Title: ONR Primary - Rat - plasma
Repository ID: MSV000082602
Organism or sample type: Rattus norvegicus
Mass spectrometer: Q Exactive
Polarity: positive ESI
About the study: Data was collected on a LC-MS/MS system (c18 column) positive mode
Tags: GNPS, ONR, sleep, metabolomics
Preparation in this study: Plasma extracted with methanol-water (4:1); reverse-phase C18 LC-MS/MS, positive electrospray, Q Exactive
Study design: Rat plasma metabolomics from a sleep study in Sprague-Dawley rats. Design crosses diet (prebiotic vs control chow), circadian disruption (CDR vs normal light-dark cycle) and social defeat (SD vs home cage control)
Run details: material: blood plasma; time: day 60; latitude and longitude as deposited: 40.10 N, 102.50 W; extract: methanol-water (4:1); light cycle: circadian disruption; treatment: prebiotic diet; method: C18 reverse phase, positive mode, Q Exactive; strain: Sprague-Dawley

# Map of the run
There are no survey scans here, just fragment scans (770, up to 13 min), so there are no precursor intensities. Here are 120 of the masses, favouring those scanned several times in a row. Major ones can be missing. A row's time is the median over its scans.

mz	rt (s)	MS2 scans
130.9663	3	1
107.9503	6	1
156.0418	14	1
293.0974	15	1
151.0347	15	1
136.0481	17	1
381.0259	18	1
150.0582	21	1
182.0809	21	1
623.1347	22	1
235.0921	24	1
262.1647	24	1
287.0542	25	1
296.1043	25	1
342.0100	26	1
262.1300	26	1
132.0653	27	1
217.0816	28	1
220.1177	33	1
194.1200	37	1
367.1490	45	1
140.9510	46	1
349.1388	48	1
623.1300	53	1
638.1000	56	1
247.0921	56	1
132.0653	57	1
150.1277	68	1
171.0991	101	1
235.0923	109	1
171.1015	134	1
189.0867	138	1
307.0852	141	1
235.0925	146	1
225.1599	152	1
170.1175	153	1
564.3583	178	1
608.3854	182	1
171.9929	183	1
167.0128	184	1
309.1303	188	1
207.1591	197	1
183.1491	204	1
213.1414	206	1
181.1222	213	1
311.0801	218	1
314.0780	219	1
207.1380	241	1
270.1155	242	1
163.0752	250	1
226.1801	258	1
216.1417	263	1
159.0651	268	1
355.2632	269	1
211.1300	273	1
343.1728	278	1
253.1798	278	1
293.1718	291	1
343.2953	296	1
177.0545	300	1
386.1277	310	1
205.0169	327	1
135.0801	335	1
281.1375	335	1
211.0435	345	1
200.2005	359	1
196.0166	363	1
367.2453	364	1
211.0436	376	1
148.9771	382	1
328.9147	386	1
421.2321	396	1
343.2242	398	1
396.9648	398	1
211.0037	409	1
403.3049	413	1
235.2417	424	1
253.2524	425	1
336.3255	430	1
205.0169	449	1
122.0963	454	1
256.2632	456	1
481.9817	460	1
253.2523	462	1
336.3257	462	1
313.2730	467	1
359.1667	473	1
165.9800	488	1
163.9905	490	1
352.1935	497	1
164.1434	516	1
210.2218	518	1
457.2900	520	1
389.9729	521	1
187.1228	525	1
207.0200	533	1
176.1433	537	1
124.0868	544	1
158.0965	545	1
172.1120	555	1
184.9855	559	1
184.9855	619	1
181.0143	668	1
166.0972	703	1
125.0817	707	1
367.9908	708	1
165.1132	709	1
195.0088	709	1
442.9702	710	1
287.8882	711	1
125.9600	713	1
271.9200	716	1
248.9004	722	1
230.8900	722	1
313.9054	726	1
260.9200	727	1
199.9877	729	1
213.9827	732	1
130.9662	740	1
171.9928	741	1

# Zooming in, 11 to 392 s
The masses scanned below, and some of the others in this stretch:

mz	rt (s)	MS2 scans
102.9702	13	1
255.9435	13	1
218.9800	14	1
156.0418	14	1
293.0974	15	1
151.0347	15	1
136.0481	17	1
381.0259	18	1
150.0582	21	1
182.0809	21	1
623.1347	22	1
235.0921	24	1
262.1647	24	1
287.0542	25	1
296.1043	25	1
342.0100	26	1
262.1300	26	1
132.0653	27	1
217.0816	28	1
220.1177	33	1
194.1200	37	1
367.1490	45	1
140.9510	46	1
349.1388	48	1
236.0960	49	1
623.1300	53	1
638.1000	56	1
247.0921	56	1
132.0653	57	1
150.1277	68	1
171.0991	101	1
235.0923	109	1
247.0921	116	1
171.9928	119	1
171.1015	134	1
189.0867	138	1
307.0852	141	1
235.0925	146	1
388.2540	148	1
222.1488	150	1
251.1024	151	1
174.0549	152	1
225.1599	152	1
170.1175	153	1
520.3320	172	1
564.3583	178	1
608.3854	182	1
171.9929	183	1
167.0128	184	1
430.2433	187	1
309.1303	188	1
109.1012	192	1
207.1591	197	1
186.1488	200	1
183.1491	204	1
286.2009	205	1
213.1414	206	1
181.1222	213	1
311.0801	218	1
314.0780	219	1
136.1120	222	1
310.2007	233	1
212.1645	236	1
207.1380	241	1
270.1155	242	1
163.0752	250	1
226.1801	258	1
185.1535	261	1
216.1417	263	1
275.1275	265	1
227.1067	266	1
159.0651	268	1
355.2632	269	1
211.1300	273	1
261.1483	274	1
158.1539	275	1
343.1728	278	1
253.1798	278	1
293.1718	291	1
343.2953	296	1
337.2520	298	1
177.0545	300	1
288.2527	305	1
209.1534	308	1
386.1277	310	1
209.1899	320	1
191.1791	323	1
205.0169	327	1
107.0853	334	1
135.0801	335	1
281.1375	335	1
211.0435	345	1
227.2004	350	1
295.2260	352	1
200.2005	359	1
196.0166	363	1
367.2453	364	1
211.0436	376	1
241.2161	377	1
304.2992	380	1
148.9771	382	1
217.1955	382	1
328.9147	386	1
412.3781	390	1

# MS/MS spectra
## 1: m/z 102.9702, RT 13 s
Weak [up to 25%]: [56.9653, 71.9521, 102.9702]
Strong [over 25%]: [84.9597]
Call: Reads as inorganic or metal-containing ion. (p = 0.80)

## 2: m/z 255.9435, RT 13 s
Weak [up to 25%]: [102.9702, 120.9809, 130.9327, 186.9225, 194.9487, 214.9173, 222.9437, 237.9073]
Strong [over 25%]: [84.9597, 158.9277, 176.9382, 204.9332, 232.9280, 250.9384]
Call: Reads as inorganic or metal-containing ion. (p = 0.80)

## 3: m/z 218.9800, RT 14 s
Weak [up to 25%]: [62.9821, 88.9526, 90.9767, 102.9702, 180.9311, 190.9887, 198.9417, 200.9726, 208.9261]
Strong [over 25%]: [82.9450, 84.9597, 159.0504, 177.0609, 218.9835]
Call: Reads as inorganic or metal-containing ion. (p = 0.80)

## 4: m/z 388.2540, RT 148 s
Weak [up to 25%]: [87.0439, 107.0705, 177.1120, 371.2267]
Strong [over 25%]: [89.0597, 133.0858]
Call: Best structure, with high confidence: Octaethylene glycol, OCCOCCOCCOCCOCCOCCOCCOCCO (C16H34O9, [M+NH4]+). (p = 0.90). Class: Organooxygen compounds.
Peaks: 89.0597 C4H9O2+ (piece *CCOCCO); 133.0858 C6H13O3+ (piece *CCOCCOCCO); 177.1120 C8H17O4+ (piece *CCOCCOCCOCCO); 371.2267 C16H35O9+ (loss of NH3)
Structure candidates for C16H34O9 [M+NH4]+, most likely first: Octaethylene glycol, OCCOCCOCCOCCOCCOCCOCCOCCO: 0.90; not listed: 0.10

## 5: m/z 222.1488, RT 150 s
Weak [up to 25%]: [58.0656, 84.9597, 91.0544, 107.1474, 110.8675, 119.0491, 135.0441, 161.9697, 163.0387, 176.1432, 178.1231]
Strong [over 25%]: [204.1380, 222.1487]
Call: Composition C13H20NO2+; not identified further. (p = 0.99).
Peaks: 58.0656 C3H8N+; 91.0544 C7H7+; 119.0491 C8H7O+; 135.0441 C8H7O2+ (loss of C5H13N); 176.1432 C12H18N+ (loss of CH2O2); 178.1231 C11H16NO+ (loss of C2H4O); 204.1380 C13H18NO+ (loss of H2O); 222.1487 C13H20NO2+ (precursor)

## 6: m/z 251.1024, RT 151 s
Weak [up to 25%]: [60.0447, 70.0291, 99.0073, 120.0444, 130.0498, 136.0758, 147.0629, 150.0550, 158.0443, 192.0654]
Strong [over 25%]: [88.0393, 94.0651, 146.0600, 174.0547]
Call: Level 2: C12H14N2O4 | [M+H]+ | CC(=O)NC(CC(=O)c1ccccc1N)C(=O)O.
Peaks: 60.0447 C2H6NO+; 70.0291 C3H4NO+; 88.0393 C3H6NO2+; 94.0651 C6H8N+ (piece *c1ccccc1N); 99.0073 C4H3O3+; 120.0444 C7H6NO+ (piece *C(=O)c1ccccc1N); 130.0498 C5H8NO3+ (piece *CC(NC(C)=O)C(=O)O); 136.0758 C8H10NO+ (piece *CC(=O)c1ccccc1N); 146.0600 C9H8NO+; 150.0550 C8H8NO2+; 158.0443 C6H8NO4+ (piece *C(=O)CC(NC(C)=O)C(=O)O); 174.0547 C10H8NO2+ (loss of C2H7NO2); 192.0654 C10H10NO3+ (piece *C(CC(=O)c1ccccc1N)C(=O)O)

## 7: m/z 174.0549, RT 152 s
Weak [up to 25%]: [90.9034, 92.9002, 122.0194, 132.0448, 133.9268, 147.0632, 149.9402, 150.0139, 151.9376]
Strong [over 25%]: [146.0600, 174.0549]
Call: Composition C10H8NO2+; not identified further. Possibly formed in the source. (p = 0.91).
Peaks: 132.0448 C8H6NO+ (loss of C2H2O); 146.0600 C9H8NO+ (loss of CO); 174.0549 C10H8NO2+ (precursor)

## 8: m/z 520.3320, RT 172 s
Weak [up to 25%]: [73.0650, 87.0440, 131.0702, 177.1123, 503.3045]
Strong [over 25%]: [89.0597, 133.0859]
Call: Level 2: undecaethylene glycol | C22H46O12 | [M+NH4]+ | OCCOCCOCCOCCOCCOCCOCCOCCOCCOCCOCCO.
Peaks: 73.0650 C4H9O+; 87.0440 C4H7O2+; 89.0597 C4H9O2+ (piece *CCOCCO); 131.0702 C6H11O3+; 133.0859 C6H13O3+ (piece *CCOCCOCCO); 177.1123 C8H17O4+ (piece *CCOCCOCCOCCO); 503.3045 C22H47O12+ (loss of NH3)

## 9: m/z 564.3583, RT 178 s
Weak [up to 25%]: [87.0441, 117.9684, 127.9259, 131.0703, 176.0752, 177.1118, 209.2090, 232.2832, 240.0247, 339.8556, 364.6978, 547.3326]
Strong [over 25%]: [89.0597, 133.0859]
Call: C24H50O13, [M+NH4]+: dodecaethylene glycol or an isomer (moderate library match). OCCOCCOCCOCCOCCOCCOCCOCCOCCOCCOCCOCCO.
Peaks: 87.0441 C4H7O2+; 89.0597 C4H9O2+; 131.0703 C6H11O3+; 133.0859 C6H13O3+; 177.1118 C8H17O4+; 547.3326 C24H51O13+ (loss of NH3)

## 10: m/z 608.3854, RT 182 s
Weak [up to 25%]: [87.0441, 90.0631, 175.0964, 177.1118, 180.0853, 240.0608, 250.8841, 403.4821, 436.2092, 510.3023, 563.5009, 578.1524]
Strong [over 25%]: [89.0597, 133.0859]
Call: Best structure, with high confidence: HO-PEG13-OH, OCCOCCOCCOCCOCCOCCOCCOCCOCCOCCOCCOCCOCCO (C26H54O14, [M+NH4]+). (p = 0.97).
Peaks: 87.0441 C4H7O2+; 89.0597 C4H9O2+ (piece *CCOCCO); 133.0859 C6H13O3+ (piece *CCOCCOCCO); 177.1118 C8H17O4+ (piece *CCOCCOCCOCCO)
Structure candidates for C26H54O14 [M+NH4]+, most likely first: HO-PEG13-OH, OCCOCCOCCOCCOCCOCCOCCOCCOCCOCCOCCOCCOCCO: 0.97; not listed: 0.03

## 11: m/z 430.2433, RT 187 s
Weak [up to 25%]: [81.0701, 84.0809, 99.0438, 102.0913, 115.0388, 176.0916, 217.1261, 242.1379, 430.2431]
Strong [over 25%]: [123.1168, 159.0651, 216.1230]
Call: Composition C21H36NO8+; not identified further. (p = 0.99).
Peaks: 81.0701 C6H9+; 84.0809 C5H10N+; 99.0438 C5H7O2+; 102.0913 C5H12NO+; 115.0388 C5H7O3+; 123.1168 C9H15+; 159.0651 C7H11O4+; 176.0916 C7H14NO4+; 216.1230 C10H18NO4+; 430.2431 C21H36NO8+ (precursor)

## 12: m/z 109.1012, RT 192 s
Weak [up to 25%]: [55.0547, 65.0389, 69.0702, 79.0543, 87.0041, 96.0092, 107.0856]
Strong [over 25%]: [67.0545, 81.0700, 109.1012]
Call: Composition C8H13+; not identified further. (p = 1.00).
Peaks: 55.0547 C4H7+ (loss of C4H6); 67.0545 C5H7+ (loss of C3H6); 81.0700 C6H9+ (loss of C2H4); 109.1012 C8H13+ (precursor)

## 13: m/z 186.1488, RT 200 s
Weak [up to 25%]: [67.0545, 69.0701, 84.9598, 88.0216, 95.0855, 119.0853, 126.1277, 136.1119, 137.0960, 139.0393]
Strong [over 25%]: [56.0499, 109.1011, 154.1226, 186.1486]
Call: C10H20NO2+; most likely C10H19NO2 as [M+H]+. No structure assigned. (p = 0.94).
Peaks: 56.0499 C3H6N+; 67.0545 C5H7+; 69.0701 C5H9+; 109.1011 C8H13+ (loss of C2H7NO2); 119.0853 C9H11+; 137.0960 C9H13O+; 154.1226 C9H16NO+ (loss of CH4O); 186.1486 C10H20NO2+ (precursor)
Structure candidates for C10H19NO2 [M+H]+, most likely first: methyl 2-[1-(aminomethyl)cyclohexyl]acetate, COC(=O)CC1(CN)CCCCC1: 0.50; not listed: 0.50

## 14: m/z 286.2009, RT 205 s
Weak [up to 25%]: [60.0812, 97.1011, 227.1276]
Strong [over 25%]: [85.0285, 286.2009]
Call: Composition C15H28NO4+; not identified further. (p = 1.00). Class: Fatty Acyls.
Peaks: 60.0812 C3H10N+; 85.0285 C4H5O2+; 97.1011 C7H13+; 227.1276 C12H19O4+ (loss of C3H9N); 286.2009 C15H28NO4+ (precursor)

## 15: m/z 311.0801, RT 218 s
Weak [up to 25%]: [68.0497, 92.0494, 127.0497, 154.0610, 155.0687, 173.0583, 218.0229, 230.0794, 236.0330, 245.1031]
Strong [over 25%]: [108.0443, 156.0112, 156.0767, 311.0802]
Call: Sulfadimethoxine, C12H14N4O4S, [M+H]+, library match (level 2). SMILES COc1cc(NS(=O)(=O)c2ccc(N)cc2)nc(OC)n1 Ambiguous: Sulfadoxine (COc1ncnc(NS(=O)(=O)c2ccc(N)cc2)c1OC) fits too.
Peaks: 92.0494 C6H6N+; 108.0443 C6H6NO+; 127.0497 C5H7N2O2+; 154.0610 C6H8N3O2+; 156.0112 C6H6NO2S+; 156.0767 C6H10N3O2+; 218.0229 C6H8N3O4S+ (loss of C6H7N); 245.1031 C12H13N4O2+ (loss of H2O2S); 311.0802 C12H15N4O4S+ (precursor)

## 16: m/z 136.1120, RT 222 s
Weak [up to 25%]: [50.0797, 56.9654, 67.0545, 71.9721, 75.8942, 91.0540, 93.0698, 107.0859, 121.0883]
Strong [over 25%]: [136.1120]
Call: Composition C9H14N+; not identified further. (p = 1.00).
Peaks: 67.0545 C5H7+ (loss of C4H7N); 91.0540 C7H7+ (loss of C2H7N); 93.0698 C7H9+ (loss of C2H5N); 107.0859 C8H11+ (loss of CH3N); 121.0883 C8H11N+•; 136.1120 C9H14N+ (precursor)

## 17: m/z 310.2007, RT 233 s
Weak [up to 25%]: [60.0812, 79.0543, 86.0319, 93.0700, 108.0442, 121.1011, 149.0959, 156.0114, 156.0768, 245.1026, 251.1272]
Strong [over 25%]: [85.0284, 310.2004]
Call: Fragments are those of a acylcarnitine. Mass fits CAR 10:3, C17H27NO4, as [M+H]+.
Peaks: 60.0812 C3H10N+; 79.0543 C6H7+; 85.0284 C4H5O2+; 93.0700 C7H9+; 121.1011 C9H13+; 149.0959 C10H13O+; 251.1272 C14H19O4+ (loss of C3H9N); 310.2004 C17H28NO4+ (precursor)

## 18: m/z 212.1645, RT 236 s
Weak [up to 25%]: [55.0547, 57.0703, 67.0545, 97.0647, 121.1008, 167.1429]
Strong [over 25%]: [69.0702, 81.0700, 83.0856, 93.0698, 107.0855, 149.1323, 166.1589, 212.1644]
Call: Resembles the [M+H-H2O]+ spectrum of Dodecanedioic acid (O=C(O)CCCCCCCCCCC(=O)O, m/z 213.1485); the precursor differs by +HN -O. Ion formula C12H22NO2+. Reads as O replaced by NH (such as acid to amide). The link is tentative.
Peaks: 55.0547 C4H7+; 57.0703 C4H9+; 67.0545 C5H7+; 69.0702 C5H9+; 81.0700 C6H9+; 83.0856 C6H11+; 93.0698 C7H9+; 97.0647 C6H9O+; 107.0855 C8H11+; 121.1008 C9H13+ (loss of C3H9NO2); 149.1323 C11H17+ (loss of CH5NO2); 166.1589 C11H20N+ (loss of CH2O2); 167.1429 C11H19O+ (loss of CH3NO); 212.1644 C12H22NO2+ (precursor)

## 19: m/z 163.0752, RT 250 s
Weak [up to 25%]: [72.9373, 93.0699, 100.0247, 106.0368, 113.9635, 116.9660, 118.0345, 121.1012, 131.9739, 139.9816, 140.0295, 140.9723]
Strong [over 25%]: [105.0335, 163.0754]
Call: Composition C10H11O2+; not identified further. (p = 0.94).
Peaks: 105.0335 C7H5O+ (loss of C3H6O); 163.0754 C10H11O2+ (precursor)
Structure candidates, most likely first: 3-hydroxypropyl benzoate, O=C(OCCCO)c1ccccc1 as [M+H-H2O]+: 0.05; Benzoylacetone, CC(=O)CC(=O)c1ccccc1 as [M+H]+: 0.05; Allyl benzoate, C=CCOC(=O)c1ccccc1 as [M+H]+: 0.04; not listed: 0.86

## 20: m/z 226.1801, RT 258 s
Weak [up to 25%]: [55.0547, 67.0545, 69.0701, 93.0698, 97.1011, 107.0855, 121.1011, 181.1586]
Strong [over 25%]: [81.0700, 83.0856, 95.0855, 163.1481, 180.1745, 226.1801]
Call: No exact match. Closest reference: FA 13:1;O2 ([M+H-H2O]+ 227.1642), shifted by -0.9840 (+HN -O). Ion formula C13H24NO2+. Likely change: O replaced by NH (such as acid to amide). The scaffold is a hypothesis.
Peaks: 55.0547 C4H7+; 67.0545 C5H7+; 69.0701 C5H9+; 81.0700 C6H9+; 83.0856 C6H11+; 93.0698 C7H9+; 95.0855 C7H11+; 97.1011 C7H13+; 107.0855 C8H11+; 121.1011 C9H13+; 163.1481 C12H19+ (loss of CH5NO2); 180.1745 C12H22N+ (loss of CH2O2); 181.1586 C12H21O+ (loss of CH3NO); 226.1801 C13H24NO2+ (precursor)

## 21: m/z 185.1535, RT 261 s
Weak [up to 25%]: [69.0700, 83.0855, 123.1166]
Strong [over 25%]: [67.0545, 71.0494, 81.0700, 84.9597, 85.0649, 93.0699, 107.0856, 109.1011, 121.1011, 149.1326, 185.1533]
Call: Composition C11H21O2+; not identified further. (p = 1.00).
Peaks: 67.0545 C5H7+; 69.0700 C5H9+; 71.0494 C4H7O+; 81.0700 C6H9+; 83.0855 C6H11+; 85.0649 C5H9O+; 93.0699 C7H9+; 107.0856 C8H11+; 109.1011 C8H13+ (loss of C3H8O2); 121.1011 C9H13+; 123.1166 C9H15+ (loss of C2H6O2); 149.1326 C11H17+ (loss of 2 H2O); 185.1533 C11H21O2+ (precursor)
Structure candidates, most likely first: undecane-2,10-dione, CC(=O)CCCCCCCC(C)=O as [M+H]+: 0.11; 4,6-dihydroxy-9-methyldecan-2-one, CC(=O)CC(O)CC(O)CCC(C)C as [M+H-H2O]+: 0.04; not listed: 0.85

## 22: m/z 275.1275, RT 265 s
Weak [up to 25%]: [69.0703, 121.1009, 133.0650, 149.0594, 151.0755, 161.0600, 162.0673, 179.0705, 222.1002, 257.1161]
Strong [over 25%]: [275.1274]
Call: Composition C16H19O4+; not identified further. (p = 0.99).
Peaks: 69.0703 C5H9+; 121.1009 C9H13+; 133.0650 C9H9O+; 149.0594 C9H9O2+; 151.0755 C9H11O2+; 161.0600 C10H9O2+; 162.0673 C10H10O2+•; 179.0705 C10H11O3+ (loss of C6H8O); 257.1161 C16H17O3+ (loss of H2O); 275.1274 C16H19O4+ (precursor)

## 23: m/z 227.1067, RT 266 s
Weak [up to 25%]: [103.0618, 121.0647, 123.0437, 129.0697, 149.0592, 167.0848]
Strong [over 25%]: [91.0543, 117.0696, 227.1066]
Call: Composition C15H15O2+; not identified further. (p = 1.00).
Peaks: 91.0543 C7H7+; 117.0696 C9H9+; 121.0647 C8H9O+; 123.0437 C7H7O2+; 129.0697 C10H9+ (loss of C5H6O2); 149.0592 C9H9O2+ (loss of C6H6); 167.0848 C13H11+ (loss of C2H4O2); 227.1066 C15H15O2+ (precursor)

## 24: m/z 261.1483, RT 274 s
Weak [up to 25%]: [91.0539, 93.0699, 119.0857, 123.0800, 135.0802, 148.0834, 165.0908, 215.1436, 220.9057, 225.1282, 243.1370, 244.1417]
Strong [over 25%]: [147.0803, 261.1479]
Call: Composition C16H21O3+; not identified further. (p = 1.00).
Peaks: 119.0857 C9H11+; 135.0802 C9H11O+; 147.0803 C10H11O+; 165.0908 C10H13O2+ (loss of C6H8O); 215.1436 C15H19O+ (loss of CH2O2); 225.1282 C16H17O+ (loss of 2 H2O); 243.1370 C16H19O2+ (loss of H2O); 261.1479 C16H21O3+ (precursor)

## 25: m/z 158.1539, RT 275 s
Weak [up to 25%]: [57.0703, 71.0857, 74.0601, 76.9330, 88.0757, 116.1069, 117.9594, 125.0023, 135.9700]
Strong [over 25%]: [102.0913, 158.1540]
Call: C9H20NO+; most likely C9H19NO as [M+H]+. No structure assigned. (p = 0.98).
Peaks: 57.0703 C4H9+; 71.0857 C5H11+ (loss of C4H9NO); 74.0601 C3H8NO+ (loss of C6H12); 88.0757 C4H10NO+ (loss of C5H10); 102.0913 C5H12NO+ (loss of C4H8); 116.1069 C6H14NO+ (loss of C3H6); 158.1540 C9H20NO+ (precursor)

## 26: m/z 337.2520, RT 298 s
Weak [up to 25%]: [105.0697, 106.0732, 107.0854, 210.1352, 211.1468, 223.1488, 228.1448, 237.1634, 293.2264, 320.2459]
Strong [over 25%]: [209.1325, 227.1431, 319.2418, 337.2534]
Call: Ion formula probably C24H33O+. (p = 0.84).
Peaks: 105.0697 C8H9+; 107.0854 C8H11+; 209.1325 C16H17+; 223.1488 C17H19+; 227.1431 C16H19O+; 293.2264 C22H29+ (loss of C2H4O); 319.2418 C24H31+ (loss of H2O); 337.2534 C24H33O+ (precursor)

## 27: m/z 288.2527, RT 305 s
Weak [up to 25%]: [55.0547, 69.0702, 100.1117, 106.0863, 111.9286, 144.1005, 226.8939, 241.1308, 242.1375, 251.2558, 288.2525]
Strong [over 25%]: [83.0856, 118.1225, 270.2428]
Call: C16H34NO3+; most likely C16H33NO3 as [M+H]+. No structure assigned. (p = 0.97). Class: Fatty Acyls.
Peaks: 55.0547 C4H7+; 69.0702 C5H9+; 83.0856 C6H11+; 100.1117 C6H14N+; 106.0863 C4H12NO2+; 118.1225 C6H16NO+; 270.2428 C16H32NO2+ (loss of H2O); 288.2525 C16H34NO3+ (precursor)

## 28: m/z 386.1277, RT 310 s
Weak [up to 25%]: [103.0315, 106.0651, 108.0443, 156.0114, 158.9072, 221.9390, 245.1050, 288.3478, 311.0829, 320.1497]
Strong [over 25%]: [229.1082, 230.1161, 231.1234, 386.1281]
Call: C18H20N5O3S+; most likely C18H19N5O3S as [M+H]+. No structure assigned. (p = 0.98). Class: Benzene and substituted derivatives.
Peaks: 103.0315 C3H7N2S+; 106.0651 C7H8N+; 108.0443 C6H6NO+; 156.0114 C6H6NO2S+; 229.1082 C12H13N4O+; 230.1161 C12H14N4O+•; 231.1234 C12H15N4O+; 320.1497 C18H18N5O+ (loss of H2O2S); 386.1281 C18H20N5O3S+ (precursor)
Structure candidates for C18H19N5O3S [M+H]+, most likely first: Nc1ccc(S(=O)(=O)Nc2nc3ccccc3nc2N2CCOCC2)cc1: 0.11; not listed: 0.89

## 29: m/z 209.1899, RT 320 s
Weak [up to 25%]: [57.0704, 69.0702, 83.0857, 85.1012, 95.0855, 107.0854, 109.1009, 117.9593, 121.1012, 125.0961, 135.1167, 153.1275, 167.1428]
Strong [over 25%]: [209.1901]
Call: Composition C14H25O+; not identified further. (p = 1.00).
Peaks: 57.0704 C4H9+; 69.0702 C5H9+; 83.0857 C6H11+; 85.1012 C6H13+; 95.0855 C7H11+; 107.0854 C8H11+; 109.1009 C8H13+; 121.1012 C9H13+ (loss of C5H12O); 125.0961 C8H13O+ (loss of C6H12); 135.1167 C10H15+ (loss of C4H10O); 153.1275 C10H17O+ (loss of C4H8); 167.1428 C11H19O+ (loss of C3H6); 209.1901 C14H25O+ (precursor)

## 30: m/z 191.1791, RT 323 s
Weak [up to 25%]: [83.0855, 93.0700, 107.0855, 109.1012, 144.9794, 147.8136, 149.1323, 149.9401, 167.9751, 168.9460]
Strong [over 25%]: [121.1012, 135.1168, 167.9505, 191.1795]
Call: Composition C14H23+; not identified further. (p = 1.00).
Peaks: 83.0855 C6H11+; 93.0700 C7H9+ (loss of C7H14); 107.0855 C8H11+ (loss of C6H12); 109.1012 C8H13+ (loss of C6H10); 121.1012 C9H13+ (loss of C5H10); 135.1168 C10H15+ (loss of C4H8); 149.1323 C11H17+ (loss of C3H6); 191.1795 C14H23+ (precursor)
Structure candidates for C14H24O [M+H-H2O]+, most likely first: CC(C)=CC1(O)C2(C)CCC(C2)C1(C)C: 0.08; 2-methyl-4-(2,6,6-trimethylcyclohexen-1-yl)but-3-en-2-ol, CC1=C(C=CC(C)(C)O)C(C)(C)CCC1: 0.04; 1,2,3,3,5,6-hexamethylbicyclo[2.2.2]oct-5-en-2-ol, CC1=C(C)C2(C)CCC1C(C)(C)C2(C)O: 0.03; not listed: 0.85

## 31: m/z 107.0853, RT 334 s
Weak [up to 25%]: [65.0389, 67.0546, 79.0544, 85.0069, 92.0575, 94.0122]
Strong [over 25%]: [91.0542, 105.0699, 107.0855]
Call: Composition C8H11+; not identified further. (p = 1.00).
Peaks: 65.0389 C5H5+ (loss of C3H6); 67.0546 C5H7+ (loss of C3H4); 79.0544 C6H7+ (loss of C2H4); 91.0542 C7H7+ (loss of CH4); 107.0855 C8H11+ (precursor)

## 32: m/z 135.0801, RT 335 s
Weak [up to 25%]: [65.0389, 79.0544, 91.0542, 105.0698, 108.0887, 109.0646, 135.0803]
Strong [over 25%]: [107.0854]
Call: Composition C9H11O+; not identified further. (p = 1.00).
Peaks: 91.0542 C7H7+ (loss of C2H4O); 105.0698 C8H9+ (loss of CH2O); 107.0854 C8H11+ (loss of CO); 109.0646 C7H9O+ (loss of C2H2); 135.0803 C9H11O+ (precursor)

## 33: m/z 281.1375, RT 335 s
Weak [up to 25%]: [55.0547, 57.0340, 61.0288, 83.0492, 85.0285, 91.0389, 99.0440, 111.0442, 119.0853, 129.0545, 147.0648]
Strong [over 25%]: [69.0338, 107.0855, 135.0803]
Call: Composition C15H21O5+; not identified further. (p = 1.00).
Peaks: 57.0340 C3H5O+; 61.0288 C2H5O2+; 69.0338 C4H5O+; 83.0492 C5H7O+; 85.0285 C4H5O2+; 91.0389 C3H7O3+; 99.0440 C5H7O2+; 107.0855 C8H11+; 111.0442 C6H7O2+; 119.0853 C9H11+; 129.0545 C6H9O3+; 135.0803 C9H11O+; 147.0648 C6H11O4+
Structure candidates for C15H22O6 [M+H-H2O]+, most likely first: Cc1ccc(C2OC(CO)C(O)C(C(O)CO)O2)cc1C: 0.27; Cc1ccc(C2OCC(O)C(C(O)C(O)CO)O2)cc1C: 0.09; Cc1ccc(C2OCC(O)C(C(O)C(O)CO)O2)c(C)c1: 0.07; not listed: 0.57

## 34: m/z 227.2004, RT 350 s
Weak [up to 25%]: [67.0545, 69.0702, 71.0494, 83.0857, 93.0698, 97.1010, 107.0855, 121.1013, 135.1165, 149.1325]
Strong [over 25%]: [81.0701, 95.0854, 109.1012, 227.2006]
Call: C14H27O2+; most likely C14H26O2 as [M+H]+. No structure assigned. (p = 0.90).
Peaks: 67.0545 C5H7+; 69.0702 C5H9+; 71.0494 C4H7O+; 81.0701 C6H9+; 83.0857 C6H11+; 93.0698 C7H9+; 95.0854 C7H11+; 97.1010 C7H13+; 107.0855 C8H11+; 109.1012 C8H13+; 121.1013 C9H13+; 149.1325 C11H17+; 227.2006 C14H27O2+ (precursor)
Structure candidates for C14H26O2 [M+H]+, most likely first: oxacyclopentadecan-8-one, O=C1CCCCCCCOCCCCCC1: 0.06; 14-hydroxytetradec-9-en-2-one, CC(=O)CCCCCCC=CCCCCO: 0.05; tetradeca-5,9-diene-1,14-diol, OCCCCC=CCCC=CCCCCO: 0.04; not listed: 0.85

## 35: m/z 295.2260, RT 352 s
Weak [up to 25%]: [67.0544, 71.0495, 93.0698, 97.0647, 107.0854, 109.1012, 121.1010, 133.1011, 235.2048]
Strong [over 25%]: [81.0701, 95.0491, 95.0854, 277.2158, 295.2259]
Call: Composition C18H31O3+; not identified further. (p = 1.00).
Peaks: 67.0544 C5H7+; 71.0495 C4H7O+; 81.0701 C6H9+; 93.0698 C7H9+; 95.0491 C6H7O+; 95.0854 C7H11+; 97.0647 C6H9O+; 107.0854 C8H11+; 109.1012 C8H13+; 121.1010 C9H13+; 133.1011 C10H13+; 235.2048 C16H27O+ (loss of C2H4O2); 277.2158 C18H29O2+ (loss of H2O); 295.2259 C18H31O3+ (precursor)

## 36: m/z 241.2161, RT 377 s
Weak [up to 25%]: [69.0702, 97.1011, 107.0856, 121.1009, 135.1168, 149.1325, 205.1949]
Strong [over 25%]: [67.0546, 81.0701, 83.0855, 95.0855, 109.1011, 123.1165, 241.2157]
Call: Composition C15H29O2+; not identified further. (p = 1.00).
Peaks: 67.0546 C5H7+; 69.0702 C5H9+; 81.0701 C6H9+; 83.0855 C6H11+; 95.0855 C7H11+; 97.1011 C7H13+; 107.0856 C8H11+; 109.1011 C8H13+; 121.1009 C9H13+; 123.1165 C9H15+; 205.1949 C15H25+ (loss of 2 H2O); 241.2157 C15H29O2+ (precursor)

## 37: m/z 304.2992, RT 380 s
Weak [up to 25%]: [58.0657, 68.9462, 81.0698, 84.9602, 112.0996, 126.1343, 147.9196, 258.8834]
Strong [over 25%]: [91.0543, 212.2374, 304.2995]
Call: [M]+ of C21H38N: Benzododecinium, CCCCCCCCCCCC[N+](C)(C)Cc1ccccc1, or an isomer much like it. (p = 0.95). Class: Benzene and substituted derivatives.
Peaks: 58.0657 C3H8N+; 81.0698 C6H9+; 91.0543 C7H7+; 212.2374 C14H30N+ (loss of C7H8); 304.2995 C21H38N+ (precursor)

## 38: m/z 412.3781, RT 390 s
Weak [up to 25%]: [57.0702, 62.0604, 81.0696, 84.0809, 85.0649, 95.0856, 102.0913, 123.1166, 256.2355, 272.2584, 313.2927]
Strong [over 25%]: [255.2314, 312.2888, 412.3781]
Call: C25H50NO3+; most likely C25H49NO3 as [M+H]+. No structure assigned. (p = 0.89). Class: Fatty Acyls.
Peaks: 57.0702 C4H9+; 62.0604 C2H8NO+; 84.0809 C5H10N+; 85.0649 C5H9O+; 102.0913 C5H12NO+; 123.1166 C9H15+; 255.2314 C16H31O2+; 272.2584 C16H34NO2+; 312.2888 C19H38NO2+; 412.3781 C25H50NO3+ (precursor)
Structure candidates for C25H49NO3 [M+H]+, most likely first: CCCCCCCCCCCCCC(=O)OCCN1C(C)(C)CC(O)CC1(C)C (in silico): 0.18; not listed: 0.82

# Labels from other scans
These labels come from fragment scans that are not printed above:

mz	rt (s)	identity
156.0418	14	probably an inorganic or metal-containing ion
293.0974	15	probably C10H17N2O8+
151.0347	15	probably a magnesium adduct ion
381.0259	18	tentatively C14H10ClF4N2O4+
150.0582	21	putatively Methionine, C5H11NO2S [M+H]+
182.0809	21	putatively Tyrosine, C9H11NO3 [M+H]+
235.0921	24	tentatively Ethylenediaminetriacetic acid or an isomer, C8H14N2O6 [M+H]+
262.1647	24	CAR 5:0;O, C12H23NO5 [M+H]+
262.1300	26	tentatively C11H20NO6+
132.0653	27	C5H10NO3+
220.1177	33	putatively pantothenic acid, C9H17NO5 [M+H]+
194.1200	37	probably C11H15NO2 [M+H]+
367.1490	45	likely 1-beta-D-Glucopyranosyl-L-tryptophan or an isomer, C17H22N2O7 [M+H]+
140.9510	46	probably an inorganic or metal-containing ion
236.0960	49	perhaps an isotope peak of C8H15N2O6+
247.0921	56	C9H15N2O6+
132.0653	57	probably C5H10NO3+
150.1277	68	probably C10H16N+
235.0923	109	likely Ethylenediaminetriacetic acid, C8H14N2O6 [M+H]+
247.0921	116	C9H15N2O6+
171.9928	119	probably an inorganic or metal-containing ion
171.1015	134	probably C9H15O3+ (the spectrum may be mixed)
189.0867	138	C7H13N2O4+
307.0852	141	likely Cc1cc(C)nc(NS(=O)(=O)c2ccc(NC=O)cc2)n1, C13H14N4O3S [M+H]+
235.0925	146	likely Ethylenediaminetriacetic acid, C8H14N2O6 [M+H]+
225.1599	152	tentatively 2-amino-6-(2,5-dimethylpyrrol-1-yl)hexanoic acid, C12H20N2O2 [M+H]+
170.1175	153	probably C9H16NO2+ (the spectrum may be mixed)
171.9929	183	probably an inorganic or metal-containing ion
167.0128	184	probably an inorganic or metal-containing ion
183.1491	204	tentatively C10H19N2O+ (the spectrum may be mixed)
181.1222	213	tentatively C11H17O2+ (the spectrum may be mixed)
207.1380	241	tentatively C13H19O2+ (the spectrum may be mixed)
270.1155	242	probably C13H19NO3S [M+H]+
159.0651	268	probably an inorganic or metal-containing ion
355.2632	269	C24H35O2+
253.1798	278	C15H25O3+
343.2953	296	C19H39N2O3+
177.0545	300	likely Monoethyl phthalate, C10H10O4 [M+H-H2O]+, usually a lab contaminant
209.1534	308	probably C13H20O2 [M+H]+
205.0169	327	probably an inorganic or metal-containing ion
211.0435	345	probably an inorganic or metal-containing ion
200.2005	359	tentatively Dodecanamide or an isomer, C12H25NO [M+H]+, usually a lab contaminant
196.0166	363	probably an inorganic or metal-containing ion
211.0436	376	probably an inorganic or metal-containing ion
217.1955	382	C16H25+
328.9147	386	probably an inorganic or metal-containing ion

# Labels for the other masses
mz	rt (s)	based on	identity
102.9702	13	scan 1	probably an inorganic or metal-containing ion
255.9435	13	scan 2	probably an inorganic or metal-containing ion
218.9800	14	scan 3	probably an inorganic or metal-containing ion
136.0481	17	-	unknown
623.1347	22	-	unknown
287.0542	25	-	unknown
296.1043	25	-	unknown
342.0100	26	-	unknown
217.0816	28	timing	probably [M+H-H2O]+ of the molecule that gives 235.0921 (tentatively Ethylenediaminetriacetic acid or an isomer)
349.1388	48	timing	probably [M+H-H2O]+ of the molecule that gives 367.1490 (likely 1-beta-D-Glucopyranosyl-L-tryptophan or an isomer)
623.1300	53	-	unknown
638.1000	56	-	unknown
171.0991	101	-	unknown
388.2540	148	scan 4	Octaethylene glycol, C16H34O9 [M+NH4]+, usually a lab contaminant
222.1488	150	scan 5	C13H20NO2+
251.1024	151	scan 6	putatively CC(=O)NC(CC(=O)c1ccccc1N)C(=O)O, C12H14N2O4 [M+H]+
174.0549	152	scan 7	probably C10H8NO2+
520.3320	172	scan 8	putatively undecaethylene glycol, C22H46O12 [M+NH4]+, usually a lab contaminant
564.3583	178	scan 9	tentatively dodecaethylene glycol or an isomer, C24H50O13 [M+NH4]+, usually a lab contaminant
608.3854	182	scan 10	HO-PEG13-OH, C26H54O14 [M+NH4]+, usually a lab contaminant
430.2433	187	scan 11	C21H36NO8+
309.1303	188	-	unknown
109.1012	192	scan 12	C8H13+
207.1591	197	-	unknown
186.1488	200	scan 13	probably C10H19NO2 [M+H]+
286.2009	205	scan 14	C15H28NO4+
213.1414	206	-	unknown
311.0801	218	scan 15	putatively Sulfadimethoxine or an isomer, C12H14N4O4S [M+H]+, often an added standard
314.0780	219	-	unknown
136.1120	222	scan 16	C9H14N+
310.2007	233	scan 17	CAR 10:3, C17H27NO4 [M+H]+
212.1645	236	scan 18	C12H22NO2+
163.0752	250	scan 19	C10H11O2+
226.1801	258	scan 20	C13H24NO2+
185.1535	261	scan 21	C11H21O2+
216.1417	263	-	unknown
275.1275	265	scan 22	C16H19O4+
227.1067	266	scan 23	C15H15O2+
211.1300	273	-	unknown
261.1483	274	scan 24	C16H21O3+
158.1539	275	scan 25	probably C9H19NO [M+H]+
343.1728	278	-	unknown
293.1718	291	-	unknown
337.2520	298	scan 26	tentatively C24H33O+
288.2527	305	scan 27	probably C16H33NO3 [M+H]+
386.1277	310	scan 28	probably C18H19N5O3S [M+H]+
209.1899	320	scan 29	C14H25O+
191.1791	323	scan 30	C14H23+
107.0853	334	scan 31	C8H11+
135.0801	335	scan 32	C9H11O+
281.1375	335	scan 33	C15H21O5+
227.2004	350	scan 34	probably C14H26O2 [M+H]+
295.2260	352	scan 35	C18H31O3+
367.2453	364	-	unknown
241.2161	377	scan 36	C15H29O2+
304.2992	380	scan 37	Benzododecinium or an isomer, C21H38N [M]+, usually a lab contaminant
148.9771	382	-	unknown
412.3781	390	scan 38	probably C25H49NO3 [M+H]+

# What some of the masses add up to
- At 24 s, 2 masses probably come from one molecule, tentatively Ethylenediaminetriacetic acid or an isomer (C8H14N2O6): 235.0921 [M+H]+ and 217.0816 [M+H-H2O]+.
- At 45 s, 2 masses probably come from one molecule, likely 1-beta-D-Glucopyranosyl-L-tryptophan or an isomer (C17H22N2O7): 367.1490 [M+H]+ and 349.1388 [M+H-H2O]+.